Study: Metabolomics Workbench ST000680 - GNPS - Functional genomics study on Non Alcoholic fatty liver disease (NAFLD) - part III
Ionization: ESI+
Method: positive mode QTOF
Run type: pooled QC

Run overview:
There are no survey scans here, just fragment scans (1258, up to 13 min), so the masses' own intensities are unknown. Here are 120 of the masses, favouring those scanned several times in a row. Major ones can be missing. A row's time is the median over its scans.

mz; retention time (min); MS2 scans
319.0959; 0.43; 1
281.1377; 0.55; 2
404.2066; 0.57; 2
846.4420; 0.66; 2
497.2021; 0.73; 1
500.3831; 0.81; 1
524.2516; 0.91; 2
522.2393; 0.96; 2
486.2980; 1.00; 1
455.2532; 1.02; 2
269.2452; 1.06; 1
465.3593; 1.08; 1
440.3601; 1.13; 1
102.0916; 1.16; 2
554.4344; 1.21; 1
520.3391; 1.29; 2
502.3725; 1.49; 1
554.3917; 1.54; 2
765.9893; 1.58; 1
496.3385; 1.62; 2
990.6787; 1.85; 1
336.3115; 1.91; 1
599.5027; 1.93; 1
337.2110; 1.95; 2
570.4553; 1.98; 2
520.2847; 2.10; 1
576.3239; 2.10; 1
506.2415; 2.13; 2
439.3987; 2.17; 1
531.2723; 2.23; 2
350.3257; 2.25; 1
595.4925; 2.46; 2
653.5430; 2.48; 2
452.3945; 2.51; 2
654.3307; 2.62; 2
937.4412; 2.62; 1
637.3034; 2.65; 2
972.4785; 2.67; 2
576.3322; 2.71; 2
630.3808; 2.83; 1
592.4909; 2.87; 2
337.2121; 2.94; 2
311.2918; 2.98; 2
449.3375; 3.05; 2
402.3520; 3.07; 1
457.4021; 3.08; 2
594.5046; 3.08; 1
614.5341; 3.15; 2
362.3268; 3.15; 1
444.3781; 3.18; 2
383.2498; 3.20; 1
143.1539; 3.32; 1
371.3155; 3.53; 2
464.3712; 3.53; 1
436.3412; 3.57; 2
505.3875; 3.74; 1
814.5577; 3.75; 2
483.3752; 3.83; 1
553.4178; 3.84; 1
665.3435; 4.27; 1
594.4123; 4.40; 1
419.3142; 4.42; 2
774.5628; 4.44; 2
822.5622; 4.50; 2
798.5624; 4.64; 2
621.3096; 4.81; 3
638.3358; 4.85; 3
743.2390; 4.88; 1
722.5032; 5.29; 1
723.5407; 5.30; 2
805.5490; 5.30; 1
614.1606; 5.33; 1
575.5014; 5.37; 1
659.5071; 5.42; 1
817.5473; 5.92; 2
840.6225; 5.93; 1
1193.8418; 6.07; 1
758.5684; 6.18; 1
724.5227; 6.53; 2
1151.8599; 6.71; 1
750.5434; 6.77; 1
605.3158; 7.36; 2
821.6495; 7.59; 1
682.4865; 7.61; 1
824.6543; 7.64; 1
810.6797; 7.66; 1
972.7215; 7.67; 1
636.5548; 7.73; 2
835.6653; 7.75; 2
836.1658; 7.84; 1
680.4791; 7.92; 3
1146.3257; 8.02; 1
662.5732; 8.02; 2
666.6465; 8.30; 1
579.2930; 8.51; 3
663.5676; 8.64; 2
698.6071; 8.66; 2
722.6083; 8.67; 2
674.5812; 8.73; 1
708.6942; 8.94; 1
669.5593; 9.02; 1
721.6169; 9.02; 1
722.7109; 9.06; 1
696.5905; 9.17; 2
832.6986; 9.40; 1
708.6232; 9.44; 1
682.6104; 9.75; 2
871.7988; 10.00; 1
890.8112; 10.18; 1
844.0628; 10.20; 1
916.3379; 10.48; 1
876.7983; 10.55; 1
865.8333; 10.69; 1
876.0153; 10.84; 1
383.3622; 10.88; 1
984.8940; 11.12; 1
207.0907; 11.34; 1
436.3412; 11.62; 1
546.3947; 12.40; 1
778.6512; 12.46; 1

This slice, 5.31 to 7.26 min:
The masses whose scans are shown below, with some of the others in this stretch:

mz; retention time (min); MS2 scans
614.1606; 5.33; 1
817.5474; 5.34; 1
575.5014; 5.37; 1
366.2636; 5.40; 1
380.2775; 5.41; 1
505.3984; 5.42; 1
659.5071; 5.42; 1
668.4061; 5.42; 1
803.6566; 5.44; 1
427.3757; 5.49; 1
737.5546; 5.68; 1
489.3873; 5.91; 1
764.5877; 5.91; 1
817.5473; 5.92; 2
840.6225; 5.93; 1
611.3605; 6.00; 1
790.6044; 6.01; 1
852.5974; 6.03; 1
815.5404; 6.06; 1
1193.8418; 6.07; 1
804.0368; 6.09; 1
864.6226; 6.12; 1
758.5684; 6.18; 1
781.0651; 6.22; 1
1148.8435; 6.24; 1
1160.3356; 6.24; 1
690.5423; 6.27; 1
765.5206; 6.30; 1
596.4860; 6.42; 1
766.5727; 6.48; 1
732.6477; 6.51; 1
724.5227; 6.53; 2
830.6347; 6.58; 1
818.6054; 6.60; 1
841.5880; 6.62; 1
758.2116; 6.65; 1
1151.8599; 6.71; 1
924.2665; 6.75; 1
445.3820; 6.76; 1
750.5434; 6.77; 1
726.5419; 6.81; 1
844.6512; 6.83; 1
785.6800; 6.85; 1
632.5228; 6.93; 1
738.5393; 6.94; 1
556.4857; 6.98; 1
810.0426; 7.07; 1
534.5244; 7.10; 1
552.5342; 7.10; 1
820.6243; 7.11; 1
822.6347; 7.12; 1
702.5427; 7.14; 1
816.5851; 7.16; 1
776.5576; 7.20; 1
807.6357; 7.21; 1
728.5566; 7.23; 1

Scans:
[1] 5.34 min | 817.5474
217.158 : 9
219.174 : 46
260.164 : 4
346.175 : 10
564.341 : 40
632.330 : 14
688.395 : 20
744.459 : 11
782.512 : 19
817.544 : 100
Likely formula C48H69N3O7 ([M+NH4]+, ion C48H73N4O7+). Class: Benzene and substituted derivatives.
Ranked candidates for C48H69N3O7 [M+NH4]+:
  CC(C)(C)c1cc(Cn2c(=O)n(Cc3cc(C(C)(C)C)c(O)c(C(C)(C)C)c3)c(=O)n(C(O)c3cc(C(C)(C)C)c(O)c(C(C)(C)C)c3)c2=O)cc(C(C)(C)C)c1O (in silico): 12%
  CC(C)(C)c1cc(Cn2c(=O)n(Cc3cc(C(C)(C)C)c(O)c(C(C)(C)C)c3)c(=O)n(Cc3cc(C(C)(C)C)c(O)c(C(C)(C)CO)c3)c2=O)cc(C(C)(C)C)c1O (in silico): 4%
  not listed: 84%
Peak formulas, by exact mass:
  817.544 C48H73N4O7+ (precursor)
  782.512 C48H68N3O6+ (loss of H2O + NH3)
  744.459 C44H62N3O7+ (loss of C4H11N)
  688.395 C40H54N3O7+
  632.330 C36H46N3O7+
  564.341 C33H46N3O5+
  346.175 C18H24N3O4+
  260.164 C16H22NO2+
  219.174 C15H23O+
  217.158 C15H21O+

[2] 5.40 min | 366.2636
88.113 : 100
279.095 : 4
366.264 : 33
Best ion formula, uncertain: C21H36NO4+.
Ranked candidates for C21H32O4 [M+NH4]+:
  CC(=O)C1(O)CCC2C3CCC4CC(O)CCC4(C)C3C(=O)CC21C: 11%
  not listed: 89%
Peak formulas, by exact mass:
  366.264 C21H36NO4+ (precursor)
  88.113 C5H14N+

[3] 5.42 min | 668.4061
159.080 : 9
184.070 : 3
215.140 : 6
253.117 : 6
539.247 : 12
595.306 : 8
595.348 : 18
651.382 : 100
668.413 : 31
Precursor loses NH3 to 651.382. Tentative formulas, best first: C34H58N3O10+ 0.16; C32H59N3NaO10+ 0.12. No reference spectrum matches.

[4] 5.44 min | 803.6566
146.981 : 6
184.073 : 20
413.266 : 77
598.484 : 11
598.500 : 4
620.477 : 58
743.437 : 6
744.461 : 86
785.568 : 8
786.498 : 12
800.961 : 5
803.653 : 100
Best ion formula, uncertain: C45H92N2O7P+.
Peak formulas, by exact mass:
  184.073 C5H15NO4P+

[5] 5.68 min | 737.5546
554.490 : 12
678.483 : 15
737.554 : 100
Likely formula C40H79N2O6P ([M+Na]+, ion C40H79N2NaO6P+).
Peak formulas, by exact mass:
  737.554 C40H79N2NaO6P+ (precursor)
  678.483 C37H70NNaO6P+ (loss of C3H9N)

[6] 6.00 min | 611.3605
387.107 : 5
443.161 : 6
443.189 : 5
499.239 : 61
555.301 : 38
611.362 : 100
Best ion formula, uncertain: C40H52O3P+. Class: Benzene and substituted derivatives.
Ranked candidates for C40H51O3P [M+H]+:
  CC(C)(C)c1ccc(OP(Oc2ccc(-c3ccccc3)cc2)Oc2ccc(C(C)(C)C)cc2C(C)(C)C)c(C(C)(C)C)c1 (in silico): 10%
  not listed: 90%
Peak formulas, by exact mass:
  611.362 C40H52O3P+ (precursor)
  555.301 C36H44O3P+ (loss of C4H8)
  499.239 C32H36O3P+

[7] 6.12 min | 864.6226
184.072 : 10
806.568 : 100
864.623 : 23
Best ion formula, uncertain: C46H88NO13+. What was isolated is the M+2 isotope of that ion.

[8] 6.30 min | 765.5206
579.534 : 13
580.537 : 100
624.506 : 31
Best ion formula, uncertain: C43H75NO8P+. What was isolated is the M+1 isotope of that ion.

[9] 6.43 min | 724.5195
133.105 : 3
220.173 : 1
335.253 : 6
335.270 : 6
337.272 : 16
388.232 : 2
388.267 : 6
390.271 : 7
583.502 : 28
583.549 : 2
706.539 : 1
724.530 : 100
Composition C41H75NO7P+; not identified further. Class: Glycerophospholipids.
Peak formulas, by exact mass:
  724.530 C41H75NO7P+ (precursor)
  337.272 C21H37O3+
  335.270 C18H40O3P+

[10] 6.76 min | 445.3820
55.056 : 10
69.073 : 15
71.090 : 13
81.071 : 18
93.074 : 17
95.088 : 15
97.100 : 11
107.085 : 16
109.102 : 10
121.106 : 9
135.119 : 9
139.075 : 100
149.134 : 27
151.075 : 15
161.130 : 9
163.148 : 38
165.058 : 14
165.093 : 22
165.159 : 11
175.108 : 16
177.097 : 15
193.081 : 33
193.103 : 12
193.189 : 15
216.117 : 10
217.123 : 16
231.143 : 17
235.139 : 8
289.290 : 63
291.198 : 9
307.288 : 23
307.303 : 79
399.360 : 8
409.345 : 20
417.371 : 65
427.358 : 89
Fragments with one fitting formula: 163.148 C12H19+, 109.102 C8H13+, 107.085 C8H11+, 97.100 C7H13+. No confident formula. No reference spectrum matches.

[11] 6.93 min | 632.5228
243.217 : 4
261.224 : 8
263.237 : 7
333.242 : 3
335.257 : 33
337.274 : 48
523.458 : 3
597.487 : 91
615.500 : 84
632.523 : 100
The fragments point to diacylglycerol: DG 18:2_18:3, C39H66O5, [M+NH4]+.
Peak formulas, by exact mass:
  632.523 C39H70NO5+ (precursor)
  615.500 C39H67O5+ (loss of NH3)
  597.487 C39H65O4+ (loss of H2O + NH3)
  337.274 C21H37O3+
  335.257 C21H35O3+
  263.237 C18H31O+

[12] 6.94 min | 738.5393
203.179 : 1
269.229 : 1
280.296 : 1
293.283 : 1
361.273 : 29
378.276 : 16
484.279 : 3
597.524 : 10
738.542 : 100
Likely formula C42H76NO7P ([M+H]+, ion C42H77NO7P+). Class: Glycerophospholipids.
Peak formulas, by exact mass:
  738.542 C42H77NO7P+ (precursor)
  597.524 C40H69O3+
  484.279 C25H43NO6P+
  378.276 C19H41NO4P+
  361.273 C23H37O3+
  293.283 C20H37O+
  203.179 C15H23+

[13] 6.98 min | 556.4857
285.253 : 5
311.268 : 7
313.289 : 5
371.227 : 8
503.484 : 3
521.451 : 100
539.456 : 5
Precursor loses H2O + NH3 to 521.451. Tentative formulas, best first: C32H66N3O2S+ 0.19. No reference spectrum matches.

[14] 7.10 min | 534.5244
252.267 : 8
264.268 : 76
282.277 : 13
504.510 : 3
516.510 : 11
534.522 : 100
Composition C35H68NO2+; not identified further. Class: Sphingolipids.
Peak formulas, by exact mass:
  534.522 C35H68NO2+ (precursor)
  264.268 C18H34N+
  252.267 C17H34N+

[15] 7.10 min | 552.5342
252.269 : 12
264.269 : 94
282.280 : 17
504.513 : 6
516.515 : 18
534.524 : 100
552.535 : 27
Cer 18:1;O2/17:0, C35H69NO3, [M+H]+; ceramide by its class-specific fragments. Double-bond positions are not determined.
Peak formulas, by exact mass:
  552.535 C35H70NO3+ (precursor)
  534.524 C35H68NO2+ (loss of H2O)
  516.515 C35H66NO+ (loss of 2 H2O)
  504.513 C34H66NO+ (loss of CH4O2)
  282.280 C18H36NO+
  264.269 C18H34N+
  252.269 C17H34N+

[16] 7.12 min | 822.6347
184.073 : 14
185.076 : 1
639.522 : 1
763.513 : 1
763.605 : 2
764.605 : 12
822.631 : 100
Lipid: PC O-40:5 (C48H88NO7P, [M+H]+).
Peak formulas, by exact mass:
  822.631 C48H89NO7P+ (precursor)
  764.605 C46H85O6P+•
  184.073 C5H15NO4P+

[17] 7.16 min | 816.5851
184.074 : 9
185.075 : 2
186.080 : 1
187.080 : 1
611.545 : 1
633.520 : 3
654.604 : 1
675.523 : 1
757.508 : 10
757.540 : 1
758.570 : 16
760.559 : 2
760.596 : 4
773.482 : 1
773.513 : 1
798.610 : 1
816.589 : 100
Best ion formula, uncertain: C46H84NNaO7P+.

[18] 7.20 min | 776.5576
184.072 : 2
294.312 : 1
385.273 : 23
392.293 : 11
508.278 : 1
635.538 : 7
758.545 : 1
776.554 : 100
Composition C45H79NO7P+; not identified further. Class: Glycerophospholipids.
Peak formulas, by exact mass:
  776.554 C45H79NO7P+ (precursor)
  758.545 C45H77NO6P+ (loss of H2O)
  184.072 C5H15NO4P+

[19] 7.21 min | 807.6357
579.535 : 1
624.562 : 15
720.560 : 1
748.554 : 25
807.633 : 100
Composition C45H89N2NaO6P+; not identified further.

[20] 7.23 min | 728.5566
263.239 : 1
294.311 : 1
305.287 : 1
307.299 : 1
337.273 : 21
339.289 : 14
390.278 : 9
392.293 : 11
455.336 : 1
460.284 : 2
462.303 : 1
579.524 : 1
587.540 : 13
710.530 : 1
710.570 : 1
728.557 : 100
Likely formula C41H78NO7P ([M+H]+, ion C41H79NO7P+). Class: Glycerophospholipids.
Peak formulas, by exact mass:
  728.557 C41H79NO7P+ (precursor)
  587.540 C39H71O3+
  460.284 C23H43NO6P+
  339.289 C21H39O3+
  337.273 C21H37O3+
  307.299 C21H39O+

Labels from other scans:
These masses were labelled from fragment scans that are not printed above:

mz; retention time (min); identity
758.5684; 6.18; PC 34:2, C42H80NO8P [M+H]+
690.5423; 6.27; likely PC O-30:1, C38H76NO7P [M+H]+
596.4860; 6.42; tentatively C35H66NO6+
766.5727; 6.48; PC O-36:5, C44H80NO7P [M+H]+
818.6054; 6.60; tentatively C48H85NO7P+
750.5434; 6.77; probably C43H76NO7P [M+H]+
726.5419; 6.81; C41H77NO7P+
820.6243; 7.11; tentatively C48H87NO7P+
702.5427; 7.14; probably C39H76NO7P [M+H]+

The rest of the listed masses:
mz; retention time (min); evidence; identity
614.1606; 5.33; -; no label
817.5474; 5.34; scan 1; probably C48H69N3O7 [M+NH4]+
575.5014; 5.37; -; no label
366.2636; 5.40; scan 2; tentatively C21H36NO4+
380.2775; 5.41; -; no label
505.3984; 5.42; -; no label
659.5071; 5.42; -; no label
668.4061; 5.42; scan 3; no label
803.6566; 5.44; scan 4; tentatively C45H92N2O7P+
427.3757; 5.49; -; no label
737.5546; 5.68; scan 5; probably C40H79N2O6P [M+Na]+
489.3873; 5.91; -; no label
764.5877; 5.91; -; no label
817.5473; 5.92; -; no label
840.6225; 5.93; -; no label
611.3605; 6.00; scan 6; tentatively C40H52O3P+
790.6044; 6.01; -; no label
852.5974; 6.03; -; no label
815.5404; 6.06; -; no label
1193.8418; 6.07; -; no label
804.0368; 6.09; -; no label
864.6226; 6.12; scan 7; perhaps an isotope peak of C46H88NO13+
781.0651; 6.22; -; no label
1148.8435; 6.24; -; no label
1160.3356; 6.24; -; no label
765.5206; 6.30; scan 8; perhaps an isotope peak of C43H75NO8P+
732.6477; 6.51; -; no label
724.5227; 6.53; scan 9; C41H75NO7P+
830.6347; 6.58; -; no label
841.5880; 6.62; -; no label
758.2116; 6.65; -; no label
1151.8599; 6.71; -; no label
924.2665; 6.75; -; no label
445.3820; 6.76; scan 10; no label
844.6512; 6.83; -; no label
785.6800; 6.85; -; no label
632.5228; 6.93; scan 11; DG 18:2_18:3, C39H66O5 [M+NH4]+
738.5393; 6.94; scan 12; probably C42H76NO7P [M+H]+
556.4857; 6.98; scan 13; no label
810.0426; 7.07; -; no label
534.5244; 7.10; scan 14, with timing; probably [M+H-H2O]+ of the molecule that gives 552.5342 (Cer 18:1;O2/17:0)
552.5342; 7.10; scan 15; Cer 18:1;O2/17:0, C35H69NO3 [M+H]+
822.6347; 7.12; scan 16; PC O-40:5, C48H88NO7P [M+H]+
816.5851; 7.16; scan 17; tentatively C46H84NNaO7P+
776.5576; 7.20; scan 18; C45H79NO7P+
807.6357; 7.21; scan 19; probably C45H89N2NaO6P+
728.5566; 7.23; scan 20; probably C41H78NO7P [M+H]+

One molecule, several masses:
- At 7.10 min, 2 masses probably come from one molecule, Cer 18:1;O2/17:0 (C35H69NO3): 552.5342 [M+H]+ and 534.5244 [M+H-H2O]+.